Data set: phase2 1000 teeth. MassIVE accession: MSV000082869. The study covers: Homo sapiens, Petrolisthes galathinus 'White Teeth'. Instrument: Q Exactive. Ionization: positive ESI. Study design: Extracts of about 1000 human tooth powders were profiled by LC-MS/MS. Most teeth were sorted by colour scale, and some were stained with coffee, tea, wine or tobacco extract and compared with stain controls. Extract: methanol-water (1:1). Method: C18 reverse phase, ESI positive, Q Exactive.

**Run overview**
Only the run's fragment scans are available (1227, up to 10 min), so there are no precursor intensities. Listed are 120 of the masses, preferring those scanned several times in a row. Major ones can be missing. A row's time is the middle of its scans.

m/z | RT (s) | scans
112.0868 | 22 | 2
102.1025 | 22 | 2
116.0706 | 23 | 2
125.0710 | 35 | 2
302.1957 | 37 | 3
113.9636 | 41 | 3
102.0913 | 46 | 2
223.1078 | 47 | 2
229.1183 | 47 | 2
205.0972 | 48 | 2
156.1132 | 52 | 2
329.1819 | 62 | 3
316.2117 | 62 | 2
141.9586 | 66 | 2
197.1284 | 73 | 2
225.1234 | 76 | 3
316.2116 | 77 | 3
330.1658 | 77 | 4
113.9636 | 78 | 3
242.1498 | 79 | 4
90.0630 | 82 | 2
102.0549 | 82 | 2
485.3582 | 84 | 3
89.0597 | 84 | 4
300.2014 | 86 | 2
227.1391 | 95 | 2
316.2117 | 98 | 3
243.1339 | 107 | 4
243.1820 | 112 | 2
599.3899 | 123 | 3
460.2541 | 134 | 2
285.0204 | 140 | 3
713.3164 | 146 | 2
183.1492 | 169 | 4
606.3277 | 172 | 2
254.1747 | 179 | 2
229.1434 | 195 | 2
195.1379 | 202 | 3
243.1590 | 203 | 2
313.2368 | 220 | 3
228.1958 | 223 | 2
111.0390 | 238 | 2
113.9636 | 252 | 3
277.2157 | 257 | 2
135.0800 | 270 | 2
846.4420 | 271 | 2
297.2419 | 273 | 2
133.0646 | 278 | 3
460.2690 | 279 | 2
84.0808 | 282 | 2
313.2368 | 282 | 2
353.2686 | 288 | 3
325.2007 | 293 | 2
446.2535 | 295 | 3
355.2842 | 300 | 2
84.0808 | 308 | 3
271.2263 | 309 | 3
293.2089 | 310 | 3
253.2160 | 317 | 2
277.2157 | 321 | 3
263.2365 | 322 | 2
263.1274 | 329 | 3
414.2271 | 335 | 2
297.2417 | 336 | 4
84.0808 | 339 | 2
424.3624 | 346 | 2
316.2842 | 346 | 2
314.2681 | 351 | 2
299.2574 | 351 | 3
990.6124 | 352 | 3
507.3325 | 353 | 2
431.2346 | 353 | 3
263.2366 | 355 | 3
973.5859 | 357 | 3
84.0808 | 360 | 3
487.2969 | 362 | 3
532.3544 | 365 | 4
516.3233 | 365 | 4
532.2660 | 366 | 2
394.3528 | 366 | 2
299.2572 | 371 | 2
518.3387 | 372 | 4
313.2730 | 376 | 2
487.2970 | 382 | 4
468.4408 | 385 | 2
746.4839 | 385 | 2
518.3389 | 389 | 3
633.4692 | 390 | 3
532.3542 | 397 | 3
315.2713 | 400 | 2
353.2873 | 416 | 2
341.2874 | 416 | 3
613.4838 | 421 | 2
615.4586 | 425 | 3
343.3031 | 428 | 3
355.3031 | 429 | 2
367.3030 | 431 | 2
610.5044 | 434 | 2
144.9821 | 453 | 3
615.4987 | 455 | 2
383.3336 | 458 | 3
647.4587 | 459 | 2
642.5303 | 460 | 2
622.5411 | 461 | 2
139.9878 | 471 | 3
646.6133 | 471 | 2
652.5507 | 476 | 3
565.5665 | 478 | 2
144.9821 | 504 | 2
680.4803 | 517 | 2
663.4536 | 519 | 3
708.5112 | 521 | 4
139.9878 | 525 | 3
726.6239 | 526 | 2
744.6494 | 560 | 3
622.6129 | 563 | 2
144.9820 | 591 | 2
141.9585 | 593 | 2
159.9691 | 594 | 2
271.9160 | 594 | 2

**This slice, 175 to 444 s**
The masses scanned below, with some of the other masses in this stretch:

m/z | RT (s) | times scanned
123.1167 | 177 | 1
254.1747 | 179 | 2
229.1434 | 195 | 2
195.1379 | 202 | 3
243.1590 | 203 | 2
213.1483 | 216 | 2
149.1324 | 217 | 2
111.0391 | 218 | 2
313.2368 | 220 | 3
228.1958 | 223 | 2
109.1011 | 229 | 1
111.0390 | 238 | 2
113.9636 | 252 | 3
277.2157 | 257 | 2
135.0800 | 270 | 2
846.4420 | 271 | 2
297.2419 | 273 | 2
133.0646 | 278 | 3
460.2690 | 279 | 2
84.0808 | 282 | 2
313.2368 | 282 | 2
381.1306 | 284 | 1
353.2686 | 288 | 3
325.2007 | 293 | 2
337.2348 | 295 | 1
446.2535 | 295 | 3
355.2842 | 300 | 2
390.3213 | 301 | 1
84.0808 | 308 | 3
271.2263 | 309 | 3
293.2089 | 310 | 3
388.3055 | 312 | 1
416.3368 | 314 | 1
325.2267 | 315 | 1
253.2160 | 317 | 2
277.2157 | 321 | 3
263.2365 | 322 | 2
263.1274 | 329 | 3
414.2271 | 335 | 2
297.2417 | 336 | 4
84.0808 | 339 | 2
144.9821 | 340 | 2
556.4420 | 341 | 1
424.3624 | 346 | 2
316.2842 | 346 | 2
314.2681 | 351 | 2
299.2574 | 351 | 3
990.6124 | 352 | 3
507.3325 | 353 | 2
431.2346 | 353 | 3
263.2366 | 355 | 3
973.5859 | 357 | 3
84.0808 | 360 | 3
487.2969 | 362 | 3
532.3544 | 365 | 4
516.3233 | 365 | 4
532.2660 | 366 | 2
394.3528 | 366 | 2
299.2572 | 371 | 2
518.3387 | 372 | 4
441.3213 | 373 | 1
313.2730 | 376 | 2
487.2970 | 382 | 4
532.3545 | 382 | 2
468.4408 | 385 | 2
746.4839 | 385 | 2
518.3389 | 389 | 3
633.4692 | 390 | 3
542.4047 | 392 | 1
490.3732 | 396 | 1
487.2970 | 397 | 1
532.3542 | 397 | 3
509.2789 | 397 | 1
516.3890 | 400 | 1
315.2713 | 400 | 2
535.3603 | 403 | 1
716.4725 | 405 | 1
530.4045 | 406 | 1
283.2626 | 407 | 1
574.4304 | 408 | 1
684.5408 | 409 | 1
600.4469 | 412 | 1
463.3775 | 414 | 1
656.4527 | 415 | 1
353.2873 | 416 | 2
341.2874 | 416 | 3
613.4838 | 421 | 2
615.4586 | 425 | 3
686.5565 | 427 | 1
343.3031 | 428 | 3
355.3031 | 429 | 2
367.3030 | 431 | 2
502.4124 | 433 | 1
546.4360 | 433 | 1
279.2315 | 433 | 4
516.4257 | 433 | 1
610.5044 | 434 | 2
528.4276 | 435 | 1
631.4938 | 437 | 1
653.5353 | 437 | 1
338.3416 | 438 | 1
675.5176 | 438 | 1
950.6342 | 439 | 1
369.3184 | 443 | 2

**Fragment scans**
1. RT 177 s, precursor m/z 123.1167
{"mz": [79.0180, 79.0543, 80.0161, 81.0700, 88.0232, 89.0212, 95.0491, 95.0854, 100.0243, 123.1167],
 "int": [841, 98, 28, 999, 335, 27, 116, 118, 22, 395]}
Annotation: Ion formula C9H15+; adduct and structure open.

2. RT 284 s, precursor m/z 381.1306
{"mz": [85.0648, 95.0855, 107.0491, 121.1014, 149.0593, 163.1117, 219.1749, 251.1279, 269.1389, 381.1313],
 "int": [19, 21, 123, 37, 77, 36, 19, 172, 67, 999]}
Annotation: Likely formula C20H22O6 ([M+Na]+, ion C20H22NaO6+).
Fragment ions: 381.1313 precursor | 251.1279 C14H19O4+ | 163.1117 C11H15O+ | 149.0593 C9H9O2+ | 121.1014 C9H13+ | 107.0491 C7H7O+ | 95.0855 C7H11+ | 85.0648 C5H9O+

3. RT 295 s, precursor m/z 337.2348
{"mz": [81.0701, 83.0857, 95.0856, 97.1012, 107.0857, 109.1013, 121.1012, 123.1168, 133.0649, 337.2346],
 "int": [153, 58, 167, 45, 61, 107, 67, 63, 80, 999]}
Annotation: Tentative composition C18H34NaO4+. Another ion of the same compound would help confirm this.
Fragment ions: 337.2346 precursor | 133.0649 C9H9O+ | 123.1168 C9H15+ | 121.1012 C9H13+ | 109.1013 C8H13+ | 107.0857 C8H11+ | 97.1012 C7H13+ | 95.0856 C7H11+ | 83.0857 C6H11+ | 81.0701 C6H9+

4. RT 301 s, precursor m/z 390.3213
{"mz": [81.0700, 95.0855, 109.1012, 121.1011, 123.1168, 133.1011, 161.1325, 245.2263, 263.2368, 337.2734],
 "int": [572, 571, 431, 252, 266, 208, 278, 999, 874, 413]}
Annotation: Likely the lipid MG 18:1;O (C21H40O5, [M+NH4]+).
Fragment ions: 337.2734 C21H37O3+ | 263.2368 C18H31O+ | 245.2263 C18H29+ | 161.1325 C12H17+ | 133.1011 C10H13+ | 123.1168 C9H15+ | 121.1011 C9H13+ | 109.1012 C8H13+ | 95.0855 C7H11+ | 81.0700 C6H9+

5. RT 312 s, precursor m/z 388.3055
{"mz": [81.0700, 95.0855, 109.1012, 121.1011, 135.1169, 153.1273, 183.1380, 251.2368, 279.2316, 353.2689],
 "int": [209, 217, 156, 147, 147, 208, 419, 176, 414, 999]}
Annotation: Likely the lipid MG 18:2;O (C21H38O5, [M+NH4]+).
Fragment ions: 353.2689 C21H37O4+ | 279.2316 C18H31O2+ | 251.2368 C17H31O+ | 183.1380 C11H19O2+ | 153.1273 C10H17O+ | 135.1169 C10H15+ | 121.1011 C9H13+ | 109.1012 C8H13+ | 95.0855 C7H11+ | 81.0700 C6H9+

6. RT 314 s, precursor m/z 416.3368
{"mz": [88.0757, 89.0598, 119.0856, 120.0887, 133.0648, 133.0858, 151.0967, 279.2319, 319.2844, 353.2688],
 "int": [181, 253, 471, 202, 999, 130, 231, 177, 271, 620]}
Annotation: Tentative composition C23H46NO5+.
Fragment ions: 353.2688 C21H37O4+ | 319.2844 C18H39O4+ | 151.0967 C6H15O4+ | 133.0648 C9H9O+ | 119.0856 C9H11+ | 88.0757 C4H10NO+

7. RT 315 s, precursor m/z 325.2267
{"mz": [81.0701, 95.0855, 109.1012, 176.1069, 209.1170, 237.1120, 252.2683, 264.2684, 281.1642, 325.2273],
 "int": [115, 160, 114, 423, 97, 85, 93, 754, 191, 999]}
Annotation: Ion formula C21H29N2O+; adduct and structure open.

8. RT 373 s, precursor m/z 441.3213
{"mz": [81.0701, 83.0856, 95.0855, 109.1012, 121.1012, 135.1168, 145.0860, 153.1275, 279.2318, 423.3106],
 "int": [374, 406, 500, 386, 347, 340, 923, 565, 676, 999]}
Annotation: Tentative composition C25H45O6+. The call may need more than this one scan.
Fragment ions: 423.3106 C25H43O5+ | 279.2318 C18H31O2+ | 153.1275 C10H17O+ | 145.0860 C7H13O3+ | 135.1168 C10H15+ | 121.1012 C9H13+ | 109.1012 C8H13+ | 95.0855 C7H11+ | 83.0856 C6H11+ | 81.0701 C6H9+

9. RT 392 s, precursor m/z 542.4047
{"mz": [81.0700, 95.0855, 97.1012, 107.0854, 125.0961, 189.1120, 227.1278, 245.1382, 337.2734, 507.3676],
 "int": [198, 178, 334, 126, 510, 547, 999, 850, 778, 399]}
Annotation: Tentative composition C30H56NO7+.
Fragment ions: 507.3676 C30H51O6+ | 337.2734 C21H37O3+ | 245.1382 C12H21O5+ | 227.1278 C12H19O4+ | 189.1120 C9H17O4+ | 125.0961 C8H13O+ | 107.0854 C8H11+ | 97.1012 C7H13+ | 95.0855 C7H11+ | 81.0700 C6H9+

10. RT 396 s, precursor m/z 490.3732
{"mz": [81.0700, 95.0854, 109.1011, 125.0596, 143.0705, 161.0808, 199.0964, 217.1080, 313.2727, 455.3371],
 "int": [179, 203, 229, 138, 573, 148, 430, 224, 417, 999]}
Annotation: Tentatively CCCCCCCCCCCC(=O)OC(CO)COC(=O)CCCCCCCC(=O)OCC or a related isomer (C26H48O7, [M+NH4]+). Likely class: Glycerolipids.
Fragment ions: 455.3371 C26H47O6+ | 313.2727 C19H37O3+ | 217.1080 C10H17O5+ | 199.0964 C10H15O4+ | 161.0808 C7H13O4+ | 143.0705 C7H11O3+ | 125.0596 C7H9O2+ | 109.1011 C8H13+ | 95.0854 C7H11+ | 81.0700 C6H9+

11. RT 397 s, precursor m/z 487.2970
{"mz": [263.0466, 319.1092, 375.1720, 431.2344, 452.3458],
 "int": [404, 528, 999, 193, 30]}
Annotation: [M+H]+ of C29H43O4P; best candidate, uncertain: CC(C)(C)c1cc2c(c(C(C)(C)C)c1)OP(=O)(O)Oc1c(cc(C(C)(C)C)cc1C(C)(C)C)C2. Likely class: Organic phosphoric acids and derivatives.
Fragment ions: 431.2344 C25H36O4P+ | 375.1720 C21H28O4P+ | 319.1092 C17H20O4P+ | 263.0466 C13H12O4P+
Chance of each structure for C29H43O4P [M+H]+: CC(C)(C)c1cc2c(c(C(C)(C)C)c1)OP(=O)(O)Oc1c(cc(C(C)(C)C)cc1C(C)(C)C)C2, p=0.54 | CC(C)(C)c1ccc2c(C(C)(C)C)c1Cc1c(C(C)(C)C)ccc(c1C(C)(C)C)OP(=O)(O)O2, p=0.04 | COP1(=O)Oc2c(cc(C(C)(C)C)cc2C(C)(C)C)-c2cc(C(C)(C)C)cc(C(C)(C)C)c2O1, p=0.04 | CC(C)(C)c1cc2c(c(C(C)(C)C)c1)Cc1c(cc(C(C)(C)C)cc1C(C)(C)C)OP(=O)(O)O2, p=0.04 | not listed, p=0.34

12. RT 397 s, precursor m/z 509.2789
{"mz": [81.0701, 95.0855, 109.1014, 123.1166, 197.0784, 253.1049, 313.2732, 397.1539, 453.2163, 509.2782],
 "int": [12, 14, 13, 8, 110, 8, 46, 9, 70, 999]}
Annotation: Appears at about the same time as scan 11, and together they fit one molecule, C29H43O4P, as [M+H]+ there and [M+Na]+ here. That would make the ion C29H43NaO4P+.

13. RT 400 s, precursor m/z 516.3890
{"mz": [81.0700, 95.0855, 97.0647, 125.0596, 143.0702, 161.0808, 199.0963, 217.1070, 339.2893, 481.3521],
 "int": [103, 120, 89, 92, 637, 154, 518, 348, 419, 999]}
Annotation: Tentative composition C28H54NO7+.
Fragment ions: 481.3521 C28H49O6+ | 339.2893 C21H39O3+ | 217.1070 C10H17O5+ | 199.0963 C10H15O4+ | 161.0808 C7H13O4+ | 143.0702 C7H11O3+ | 125.0596 C7H9O2+ | 97.0647 C6H9O+ | 95.0855 C7H11+ | 81.0700 C6H9+

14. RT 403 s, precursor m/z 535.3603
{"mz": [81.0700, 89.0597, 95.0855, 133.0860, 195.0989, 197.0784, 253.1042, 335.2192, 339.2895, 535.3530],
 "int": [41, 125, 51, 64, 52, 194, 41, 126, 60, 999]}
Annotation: Ranked ion formulas (unconfirmed): C29H52NaO7+, score 0.27. Small ions: 133.0860 C6H13O3+, 95.0855 C7H11+, 89.0597 C4H9O2+, 81.0700 C6H9+. Possible markers: 133.0860 (polyethylene glycol unit), 89.0597 (polyethylene glycol unit).

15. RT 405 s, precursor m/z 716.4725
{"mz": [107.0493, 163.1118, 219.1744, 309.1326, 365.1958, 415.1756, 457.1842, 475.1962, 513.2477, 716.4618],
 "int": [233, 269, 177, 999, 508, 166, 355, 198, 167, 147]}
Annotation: Likely formula C41H62O9 ([M+NH4]+, ion C41H66NO9+).
Fragment ions: 475.1962 C25H31O9+ | 415.1756 C23H27O7+ | 365.1958 C20H29O6+ | 309.1326 C16H21O6+ | 219.1744 C15H23O+ | 163.1118 C11H15O+ | 107.0493 C7H7O+
Chance of each structure for C41H62O9 [M+NH4]+: CC(=O)OCC(CO)(COC(=O)CCc1cc(C(C)(C)C)c(O)c(C(C)(C)C)c1)COC(=O)CCc1cc(C(C)(C)C)c(O)c(C(C)(C)C)c1 (in silico), p=0.18 | not listed, p=0.82

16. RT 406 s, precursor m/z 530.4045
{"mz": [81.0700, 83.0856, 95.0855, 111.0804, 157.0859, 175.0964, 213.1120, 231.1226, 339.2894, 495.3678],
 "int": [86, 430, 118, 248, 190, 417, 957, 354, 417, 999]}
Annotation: Tentative composition C29H56NO7+.
Fragment ions: 495.3678 C29H51O6+ | 339.2894 C21H39O3+ | 231.1226 C11H19O5+ | 213.1120 C11H17O4+ | 175.0964 C8H15O4+ | 157.0859 C8H13O3+ | 111.0804 C7H11O+ | 95.0855 C7H11+ | 83.0856 C6H11+ | 81.0700 C6H9+

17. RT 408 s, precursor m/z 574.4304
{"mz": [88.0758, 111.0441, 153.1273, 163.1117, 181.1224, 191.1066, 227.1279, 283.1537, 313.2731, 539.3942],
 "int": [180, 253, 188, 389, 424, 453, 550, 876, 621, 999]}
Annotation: Tentative composition C31H60NO8+.
Fragment ions: 539.3942 C31H55O7+ | 313.2731 C19H37O3+ | 283.1537 C15H23O5+ | 227.1279 C12H19O4+ | 191.1066 C12H15O2+ | 181.1224 C11H17O2+ | 163.1117 C11H15O+ | 153.1273 C10H17O+ | 111.0441 C6H7O2+

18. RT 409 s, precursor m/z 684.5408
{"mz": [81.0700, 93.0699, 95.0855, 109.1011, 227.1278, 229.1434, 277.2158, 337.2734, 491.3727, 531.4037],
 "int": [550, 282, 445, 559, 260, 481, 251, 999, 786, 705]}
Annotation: Small ions: 109.1011 C8H13+, 95.0855 C7H11+, 93.0699 C7H9+, 81.0700 C6H9+.

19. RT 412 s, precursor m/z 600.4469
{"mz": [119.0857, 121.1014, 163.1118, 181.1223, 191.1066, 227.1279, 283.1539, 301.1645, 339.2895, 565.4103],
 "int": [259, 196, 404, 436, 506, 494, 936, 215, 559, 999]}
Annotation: Tentative composition C33H62NO8+.
Fragment ions: 565.4103 C33H57O7+ | 339.2895 C21H39O3+ | 301.1645 C15H25O6+ | 283.1539 C15H23O5+ | 227.1279 C12H19O4+ | 191.1066 C12H15O2+ | 181.1223 C11H17O2+ | 163.1118 C11H15O+ | 121.1014 C9H13+ | 119.0857 C9H11+

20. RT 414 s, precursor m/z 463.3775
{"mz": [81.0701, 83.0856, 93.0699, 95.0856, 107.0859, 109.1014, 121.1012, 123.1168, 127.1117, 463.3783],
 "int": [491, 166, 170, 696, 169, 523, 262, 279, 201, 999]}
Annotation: Tentative composition C29H51O4+.
Fragment ions: 463.3783 precursor | 127.1117 C8H15O+ | 123.1168 C9H15+ | 121.1012 C9H13+ | 109.1014 C8H13+ | 107.0859 C8H11+ | 95.0856 C7H11+ | 93.0699 C7H9+ | 83.0856 C6H11+ | 81.0701 C6H9+

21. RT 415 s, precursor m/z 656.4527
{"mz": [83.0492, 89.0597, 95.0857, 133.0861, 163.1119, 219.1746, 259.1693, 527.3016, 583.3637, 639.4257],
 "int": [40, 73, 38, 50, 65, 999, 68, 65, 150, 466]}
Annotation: [M+NH4]+ of C39H58O7; best candidate, uncertain: CC(C)(C)c1cc(CCC(=O)OCC2(COC(=O)CCc3cc(C(C)(C)C)c(O)c(C(C)(C)C)c3)COC2)cc(C(C)(C)C)c1O.
Fragment ions: 639.4257 C39H59O7+ | 583.3637 C35H51O7+ | 527.3016 C31H43O7+ | 259.1693 C17H23O2+ | 219.1746 C15H23O+ | 163.1119 C11H15O+ | 83.0492 C5H7O+
Chance of each structure for C39H58O7 [M+NH4]+: CC(C)(C)c1cc(CCC(=O)OCC2(COC(=O)CCc3cc(C(C)(C)C)c(O)c(C(C)(C)C)c3)COC2)cc(C(C)(C)C)c1O, p=0.61 | not listed, p=0.39

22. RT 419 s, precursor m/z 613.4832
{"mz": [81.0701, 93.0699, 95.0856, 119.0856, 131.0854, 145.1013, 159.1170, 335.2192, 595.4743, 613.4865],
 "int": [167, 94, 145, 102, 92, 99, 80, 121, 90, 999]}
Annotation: Neutral losses: H2O to 595.4743. Small ions: 159.1170 C12H15+, 145.1013 C11H13+, 131.0854 C10H11+, 119.0856 C9H11+, 95.0856 C7H11+, 93.0699 C7H9+, 81.0701 C6H9+.

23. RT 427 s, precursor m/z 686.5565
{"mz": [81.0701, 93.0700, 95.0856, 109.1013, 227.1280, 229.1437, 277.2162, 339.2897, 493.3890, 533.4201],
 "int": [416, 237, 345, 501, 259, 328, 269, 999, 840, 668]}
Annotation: Tentative composition C39H76NO8+.
Fragment ions: 339.2897 C21H39O3+ | 277.2162 C18H29O2+ | 229.1437 C12H21O4+ | 227.1280 C12H19O4+ | 109.1013 C8H13+ | 95.0856 C7H11+ | 93.0700 C7H9+ | 81.0701 C6H9+

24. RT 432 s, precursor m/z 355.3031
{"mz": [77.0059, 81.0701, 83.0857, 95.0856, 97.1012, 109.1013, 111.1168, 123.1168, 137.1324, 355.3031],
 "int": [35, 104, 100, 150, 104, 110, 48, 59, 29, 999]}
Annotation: Level 4: C22H42OS | [M+H]+.
Fragment ions: 355.3031 precursor | 137.1324 C10H17+ | 123.1168 C9H15+ | 111.1168 C8H15+ | 109.1013 C8H13+ | 97.1012 C7H13+ | 95.0856 C7H11+ | 83.0857 C6H11+ | 81.0701 C6H9+ | 77.0059 C2H5OS+

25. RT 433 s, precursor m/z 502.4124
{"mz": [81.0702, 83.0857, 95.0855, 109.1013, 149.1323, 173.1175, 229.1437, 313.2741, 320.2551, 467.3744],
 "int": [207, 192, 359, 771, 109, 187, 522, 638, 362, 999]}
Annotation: Tentative composition C28H56NO6+.
Fragment ions: 467.3744 C28H51O5+ | 313.2741 C19H37O3+ | 229.1437 C12H21O4+ | 173.1175 C9H17O3+ | 149.1323 C11H17+ | 109.1013 C8H13+ | 95.0855 C7H11+ | 83.0857 C6H11+ | 81.0702 C6H9+

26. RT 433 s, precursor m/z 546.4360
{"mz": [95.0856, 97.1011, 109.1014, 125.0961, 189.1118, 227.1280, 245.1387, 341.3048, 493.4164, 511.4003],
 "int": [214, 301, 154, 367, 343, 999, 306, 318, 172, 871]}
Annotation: Likely formula C30H56O7 ([M+NH4]+, ion C30H60NO7+). Likely class: Glycerolipids.
Fragment ions: 511.4003 C30H55O6+ | 341.3048 C21H41O3+ | 245.1387 C12H21O5+ | 227.1280 C12H19O4+ | 189.1118 C9H17O4+ | 125.0961 C8H13O+ | 109.1014 C8H13+ | 97.1011 C7H13+ | 95.0856 C7H11+

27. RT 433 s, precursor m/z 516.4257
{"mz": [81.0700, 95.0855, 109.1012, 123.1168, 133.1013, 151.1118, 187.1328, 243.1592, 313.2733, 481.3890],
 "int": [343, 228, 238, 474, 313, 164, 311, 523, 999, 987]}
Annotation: Tentative composition C29H58NO6+.
Fragment ions: 481.3890 C29H53O5+ | 313.2733 C19H37O3+ | 243.1592 C13H23O4+ | 187.1328 C10H19O3+ | 151.1118 C10H15O+ | 133.1013 C10H13+ | 123.1168 C9H15+ | 109.1012 C8H13+ | 95.0855 C7H11+ | 81.0700 C6H9+

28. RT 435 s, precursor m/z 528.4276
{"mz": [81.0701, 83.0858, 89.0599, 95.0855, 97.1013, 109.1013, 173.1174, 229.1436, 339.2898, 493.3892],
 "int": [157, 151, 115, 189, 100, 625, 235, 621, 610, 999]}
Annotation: Likely formula C30H54O6 ([M+NH4]+, ion C30H58NO6+). Likely class: Glycerolipids.
Fragment ions: 493.3892 C30H53O5+ | 339.2898 C21H39O3+ | 229.1436 C12H21O4+ | 173.1174 C9H17O3+ | 109.1013 C8H13+ | 97.1013 C7H13+ | 95.0855 C7H11+ | 83.0858 C6H11+ | 81.0701 C6H9+

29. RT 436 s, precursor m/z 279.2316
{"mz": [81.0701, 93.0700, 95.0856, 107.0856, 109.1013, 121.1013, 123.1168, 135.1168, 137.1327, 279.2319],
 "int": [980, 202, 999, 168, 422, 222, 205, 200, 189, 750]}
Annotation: C18H30O2, seen as [M+H]+: FA 18:3.
Fragment ions: 279.2319 precursor | 137.1327 C10H17+ | 135.1168 C10H15+ | 123.1168 C9H15+ | 121.1013 C9H13+ | 109.1013 C8H13+ | 107.0856 C8H11+ | 95.0856 C7H11+ | 93.0700 C7H9+ | 81.0701 C6H9+

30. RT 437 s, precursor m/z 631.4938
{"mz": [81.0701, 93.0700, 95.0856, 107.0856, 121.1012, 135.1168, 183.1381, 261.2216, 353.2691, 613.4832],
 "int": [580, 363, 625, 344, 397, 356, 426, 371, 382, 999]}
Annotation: Tentative composition C39H67O6+.
Fragment ions: 613.4832 C39H65O5+ | 353.2691 C21H37O4+ | 261.2216 C18H29O+ | 183.1381 C11H19O2+ | 135.1168 C10H15+ | 121.1012 C9H13+ | 107.0856 C8H11+ | 95.0856 C7H11+ | 93.0700 C7H9+ | 81.0701 C6H9+

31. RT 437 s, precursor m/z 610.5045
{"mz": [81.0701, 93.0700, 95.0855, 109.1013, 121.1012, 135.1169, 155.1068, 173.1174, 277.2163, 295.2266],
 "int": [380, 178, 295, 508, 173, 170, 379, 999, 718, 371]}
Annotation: Likely formula C36H64O6 ([M+NH4]+, ion C36H68NO6+). Likely class: Fatty Acyls.
Fragment ions: 295.2266 C18H31O3+ | 277.2163 C18H29O2+ | 173.1174 C9H17O3+ | 155.1068 C9H15O2+ | 135.1169 C10H15+ | 121.1012 C9H13+ | 109.1013 C8H13+ | 95.0855 C7H11+ | 93.0700 C7H9+ | 81.0701 C6H9+

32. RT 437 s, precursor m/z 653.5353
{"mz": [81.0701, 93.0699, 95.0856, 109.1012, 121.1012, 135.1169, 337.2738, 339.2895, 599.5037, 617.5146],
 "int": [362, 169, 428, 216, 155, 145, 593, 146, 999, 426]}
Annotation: Tentative composition C39H73O7+.
Fragment ions: 617.5146 C39H69O5+ | 599.5037 C39H67O4+ | 339.2895 C21H39O3+ | 337.2738 C21H37O3+ | 135.1169 C10H15+ | 121.1012 C9H13+ | 109.1012 C8H13+ | 95.0856 C7H11+ | 93.0699 C7H9+ | 81.0701 C6H9+

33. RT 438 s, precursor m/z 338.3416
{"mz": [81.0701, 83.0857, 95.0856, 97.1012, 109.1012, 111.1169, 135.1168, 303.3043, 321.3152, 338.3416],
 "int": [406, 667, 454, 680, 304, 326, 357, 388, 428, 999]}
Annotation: Ion formula C22H44NO+; adduct and structure open. Likely class: Fatty Acyls.
Fragment ions: 338.3416 precursor | 321.3152 C22H41O+ | 303.3043 C22H39+ | 135.1168 C10H15+ | 111.1169 C8H15+ | 109.1012 C8H13+ | 97.1012 C7H13+ | 95.0856 C7H11+ | 83.0857 C6H11+ | 81.0701 C6H9+

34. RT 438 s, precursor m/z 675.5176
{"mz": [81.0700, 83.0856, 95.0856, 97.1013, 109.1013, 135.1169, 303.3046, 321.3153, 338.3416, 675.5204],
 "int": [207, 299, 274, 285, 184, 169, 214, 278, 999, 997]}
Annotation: Tentative composition C39H72NaO7+. Another ion of the same compound would help confirm this.
Fragment ions: 675.5204 precursor | 321.3153 C22H41O+ | 303.3046 C22H39+ | 135.1169 C10H15+ | 109.1013 C8H13+ | 97.1013 C7H13+ | 95.0856 C7H11+ | 83.0856 C6H11+ | 81.0700 C6H9+

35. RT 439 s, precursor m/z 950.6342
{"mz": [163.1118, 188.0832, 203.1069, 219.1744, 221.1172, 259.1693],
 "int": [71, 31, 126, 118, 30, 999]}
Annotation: Tentative composition C56H88NO11+.
Fragment ions: 259.1693 C17H23O2+ | 219.1744 C15H23O+ | 203.1069 C13H15O2+ | 163.1118 C11H15O+

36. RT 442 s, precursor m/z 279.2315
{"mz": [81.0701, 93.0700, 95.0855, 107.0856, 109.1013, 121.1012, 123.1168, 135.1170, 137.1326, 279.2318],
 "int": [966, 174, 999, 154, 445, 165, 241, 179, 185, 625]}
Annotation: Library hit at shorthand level: FA 18:3 | C18H30O2 | [M+H]+.
Fragment ions: 279.2318 precursor | 137.1326 C10H17+ | 135.1170 C10H15+ | 123.1168 C9H15+ | 121.1012 C9H13+ | 109.1013 C8H13+ | 107.0856 C8H11+ | 95.0855 C7H11+ | 93.0700 C7H9+ | 81.0701 C6H9+

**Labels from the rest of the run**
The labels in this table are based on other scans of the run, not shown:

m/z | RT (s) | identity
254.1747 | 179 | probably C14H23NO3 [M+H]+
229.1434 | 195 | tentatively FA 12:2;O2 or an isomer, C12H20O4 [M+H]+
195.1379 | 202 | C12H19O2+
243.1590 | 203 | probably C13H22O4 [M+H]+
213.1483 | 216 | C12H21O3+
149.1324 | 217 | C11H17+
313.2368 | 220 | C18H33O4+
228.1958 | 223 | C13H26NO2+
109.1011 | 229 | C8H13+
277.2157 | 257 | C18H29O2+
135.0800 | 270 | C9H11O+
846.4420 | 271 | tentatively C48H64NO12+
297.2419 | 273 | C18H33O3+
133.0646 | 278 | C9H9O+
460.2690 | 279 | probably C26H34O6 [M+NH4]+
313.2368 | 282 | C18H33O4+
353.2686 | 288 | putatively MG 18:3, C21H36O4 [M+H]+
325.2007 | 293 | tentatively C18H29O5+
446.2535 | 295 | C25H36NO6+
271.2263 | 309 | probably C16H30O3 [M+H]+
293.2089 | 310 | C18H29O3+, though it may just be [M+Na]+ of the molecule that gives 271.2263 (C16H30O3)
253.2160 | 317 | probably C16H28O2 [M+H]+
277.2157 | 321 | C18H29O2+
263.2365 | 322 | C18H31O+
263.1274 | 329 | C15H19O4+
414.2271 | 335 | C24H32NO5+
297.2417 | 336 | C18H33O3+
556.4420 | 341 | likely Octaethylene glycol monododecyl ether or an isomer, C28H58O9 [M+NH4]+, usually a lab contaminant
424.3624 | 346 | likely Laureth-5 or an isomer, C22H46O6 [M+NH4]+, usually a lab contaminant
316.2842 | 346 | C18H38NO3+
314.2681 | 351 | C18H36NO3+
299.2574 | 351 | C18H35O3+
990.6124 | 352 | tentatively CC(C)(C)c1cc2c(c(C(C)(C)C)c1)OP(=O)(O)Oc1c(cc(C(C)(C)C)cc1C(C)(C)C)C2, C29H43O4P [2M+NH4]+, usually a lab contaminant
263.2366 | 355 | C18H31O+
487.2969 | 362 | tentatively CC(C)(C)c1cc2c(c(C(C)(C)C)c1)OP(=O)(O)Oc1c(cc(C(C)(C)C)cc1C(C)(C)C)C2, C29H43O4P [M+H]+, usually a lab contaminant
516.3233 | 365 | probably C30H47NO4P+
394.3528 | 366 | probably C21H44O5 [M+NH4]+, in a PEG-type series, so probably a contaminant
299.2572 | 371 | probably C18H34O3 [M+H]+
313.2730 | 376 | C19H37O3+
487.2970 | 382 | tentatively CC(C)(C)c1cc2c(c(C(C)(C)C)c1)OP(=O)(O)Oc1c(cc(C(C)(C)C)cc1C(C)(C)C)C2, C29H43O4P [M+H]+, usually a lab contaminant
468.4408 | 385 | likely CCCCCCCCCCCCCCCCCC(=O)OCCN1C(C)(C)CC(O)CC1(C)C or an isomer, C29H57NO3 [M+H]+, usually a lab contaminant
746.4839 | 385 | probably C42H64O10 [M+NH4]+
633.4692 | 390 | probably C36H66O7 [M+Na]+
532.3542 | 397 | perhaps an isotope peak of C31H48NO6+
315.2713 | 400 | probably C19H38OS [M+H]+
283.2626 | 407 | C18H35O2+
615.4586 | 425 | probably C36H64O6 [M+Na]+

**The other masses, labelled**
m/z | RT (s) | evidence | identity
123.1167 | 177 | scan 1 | probably C9H15+
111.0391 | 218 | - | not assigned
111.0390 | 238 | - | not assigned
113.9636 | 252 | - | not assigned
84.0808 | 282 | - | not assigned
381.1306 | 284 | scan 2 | probably C20H22O6 [M+Na]+
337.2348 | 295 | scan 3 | tentatively C18H34NaO4+
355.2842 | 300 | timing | probably [M+H-H2O]+ of the molecule that gives 390.3213 (likely MG 18:1;O)
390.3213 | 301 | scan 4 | likely MG 18:1;O, C21H40O5 [M+NH4]+
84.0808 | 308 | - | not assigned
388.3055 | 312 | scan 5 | likely MG 18:2;O, C21H38O5 [M+NH4]+
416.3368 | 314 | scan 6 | tentatively C23H46NO5+
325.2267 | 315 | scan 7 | probably C21H29N2O+
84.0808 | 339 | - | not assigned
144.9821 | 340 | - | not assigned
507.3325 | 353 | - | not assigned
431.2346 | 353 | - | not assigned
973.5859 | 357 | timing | probably [2M+H]+ of the molecule that gives 990.6124 (C29H43O4P), usually a lab contaminant
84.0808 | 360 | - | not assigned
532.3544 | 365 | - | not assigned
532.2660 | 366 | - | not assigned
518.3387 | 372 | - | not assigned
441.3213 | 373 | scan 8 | tentatively C25H45O6+
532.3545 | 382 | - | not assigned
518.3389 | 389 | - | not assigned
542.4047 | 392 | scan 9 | tentatively C30H56NO7+
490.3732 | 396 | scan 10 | tentatively CCCCCCCCCCCC(=O)OC(CO)COC(=O)CCCCCCCC(=O)OCC or an isomer, C26H48O7 [M+NH4]+
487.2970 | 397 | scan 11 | tentatively CC(C)(C)c1cc2c(c(C(C)(C)C)c1)OP(=O)(O)Oc1c(cc(C(C)(C)C)cc1C(C)(C)C)C2, C29H43O4P [M+H]+, usually a lab contaminant
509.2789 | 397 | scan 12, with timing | probably [M+Na]+ of the molecule that gives 487.2970 (C29H43O4P), usually a lab contaminant
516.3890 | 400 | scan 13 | tentatively C28H54NO7+
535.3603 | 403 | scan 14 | not assigned
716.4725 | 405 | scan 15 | probably C41H62O9 [M+NH4]+
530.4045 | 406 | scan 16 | tentatively C29H56NO7+
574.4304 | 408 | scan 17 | tentatively C31H60NO8+
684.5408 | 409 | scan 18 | not assigned
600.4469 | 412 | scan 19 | tentatively C33H62NO8+
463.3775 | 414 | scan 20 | tentatively C29H51O4+
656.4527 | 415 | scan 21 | tentatively CC(C)(C)c1cc(CCC(=O)OCC2(COC(=O)CCc3cc(C(C)(C)C)c(O)c(C(C)(C)C)c3)COC2)cc(C(C)(C)C)c1O, C39H58O7 [M+NH4]+, usually a lab contaminant
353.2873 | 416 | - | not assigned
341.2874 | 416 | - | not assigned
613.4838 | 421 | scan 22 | not assigned
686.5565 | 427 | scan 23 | tentatively C39H76NO8+
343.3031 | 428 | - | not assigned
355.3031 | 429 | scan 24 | probably C22H42OS [M+H]+
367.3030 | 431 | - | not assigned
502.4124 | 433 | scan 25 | tentatively C28H56NO6+
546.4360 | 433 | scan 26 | probably C30H56O7 [M+NH4]+
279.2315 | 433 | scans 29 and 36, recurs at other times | putatively FA 18:3, C18H30O2 [M+H]+ (perhaps background, or a peak's tail)
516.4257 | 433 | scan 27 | tentatively C29H58NO6+
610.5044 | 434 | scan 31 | probably C36H64O6 [M+NH4]+
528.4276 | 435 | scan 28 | probably C30H54O6 [M+NH4]+
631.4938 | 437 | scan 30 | tentatively C39H67O6+
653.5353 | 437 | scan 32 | tentatively C39H73O7+
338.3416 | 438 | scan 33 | C22H44NO+
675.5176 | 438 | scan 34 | tentatively C39H72NaO7+
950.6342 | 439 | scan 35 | tentatively C56H88NO11+
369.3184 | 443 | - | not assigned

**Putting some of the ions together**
- At 301 s, 2 masses probably come from one molecule, likely MG 18:1;O (C21H40O5): 390.3213 [M+NH4]+ and 355.2842 [M+H-H2O]+.
- At 352 s, 2 masses probably come from one molecule, tentatively CC(C)(C)c1cc2c(c(C(C)(C)C)c1)OP(=O)(O)Oc1c(cc(C(C)(C)C)cc1C(C)(C)C)C2 (C29H43O4P), usually a lab contaminant: 990.6124 [2M+NH4]+ and 973.5859 [2M+H]+.
- At 397 s, 2 masses probably come from one molecule, tentatively CC(C)(C)c1cc2c(c(C(C)(C)C)c1)OP(=O)(O)Oc1c(cc(C(C)(C)C)cc1C(C)(C)C)C2 (C29H43O4P), usually a lab contaminant: 487.2970 [M+H]+ and 509.2789 [M+Na]+.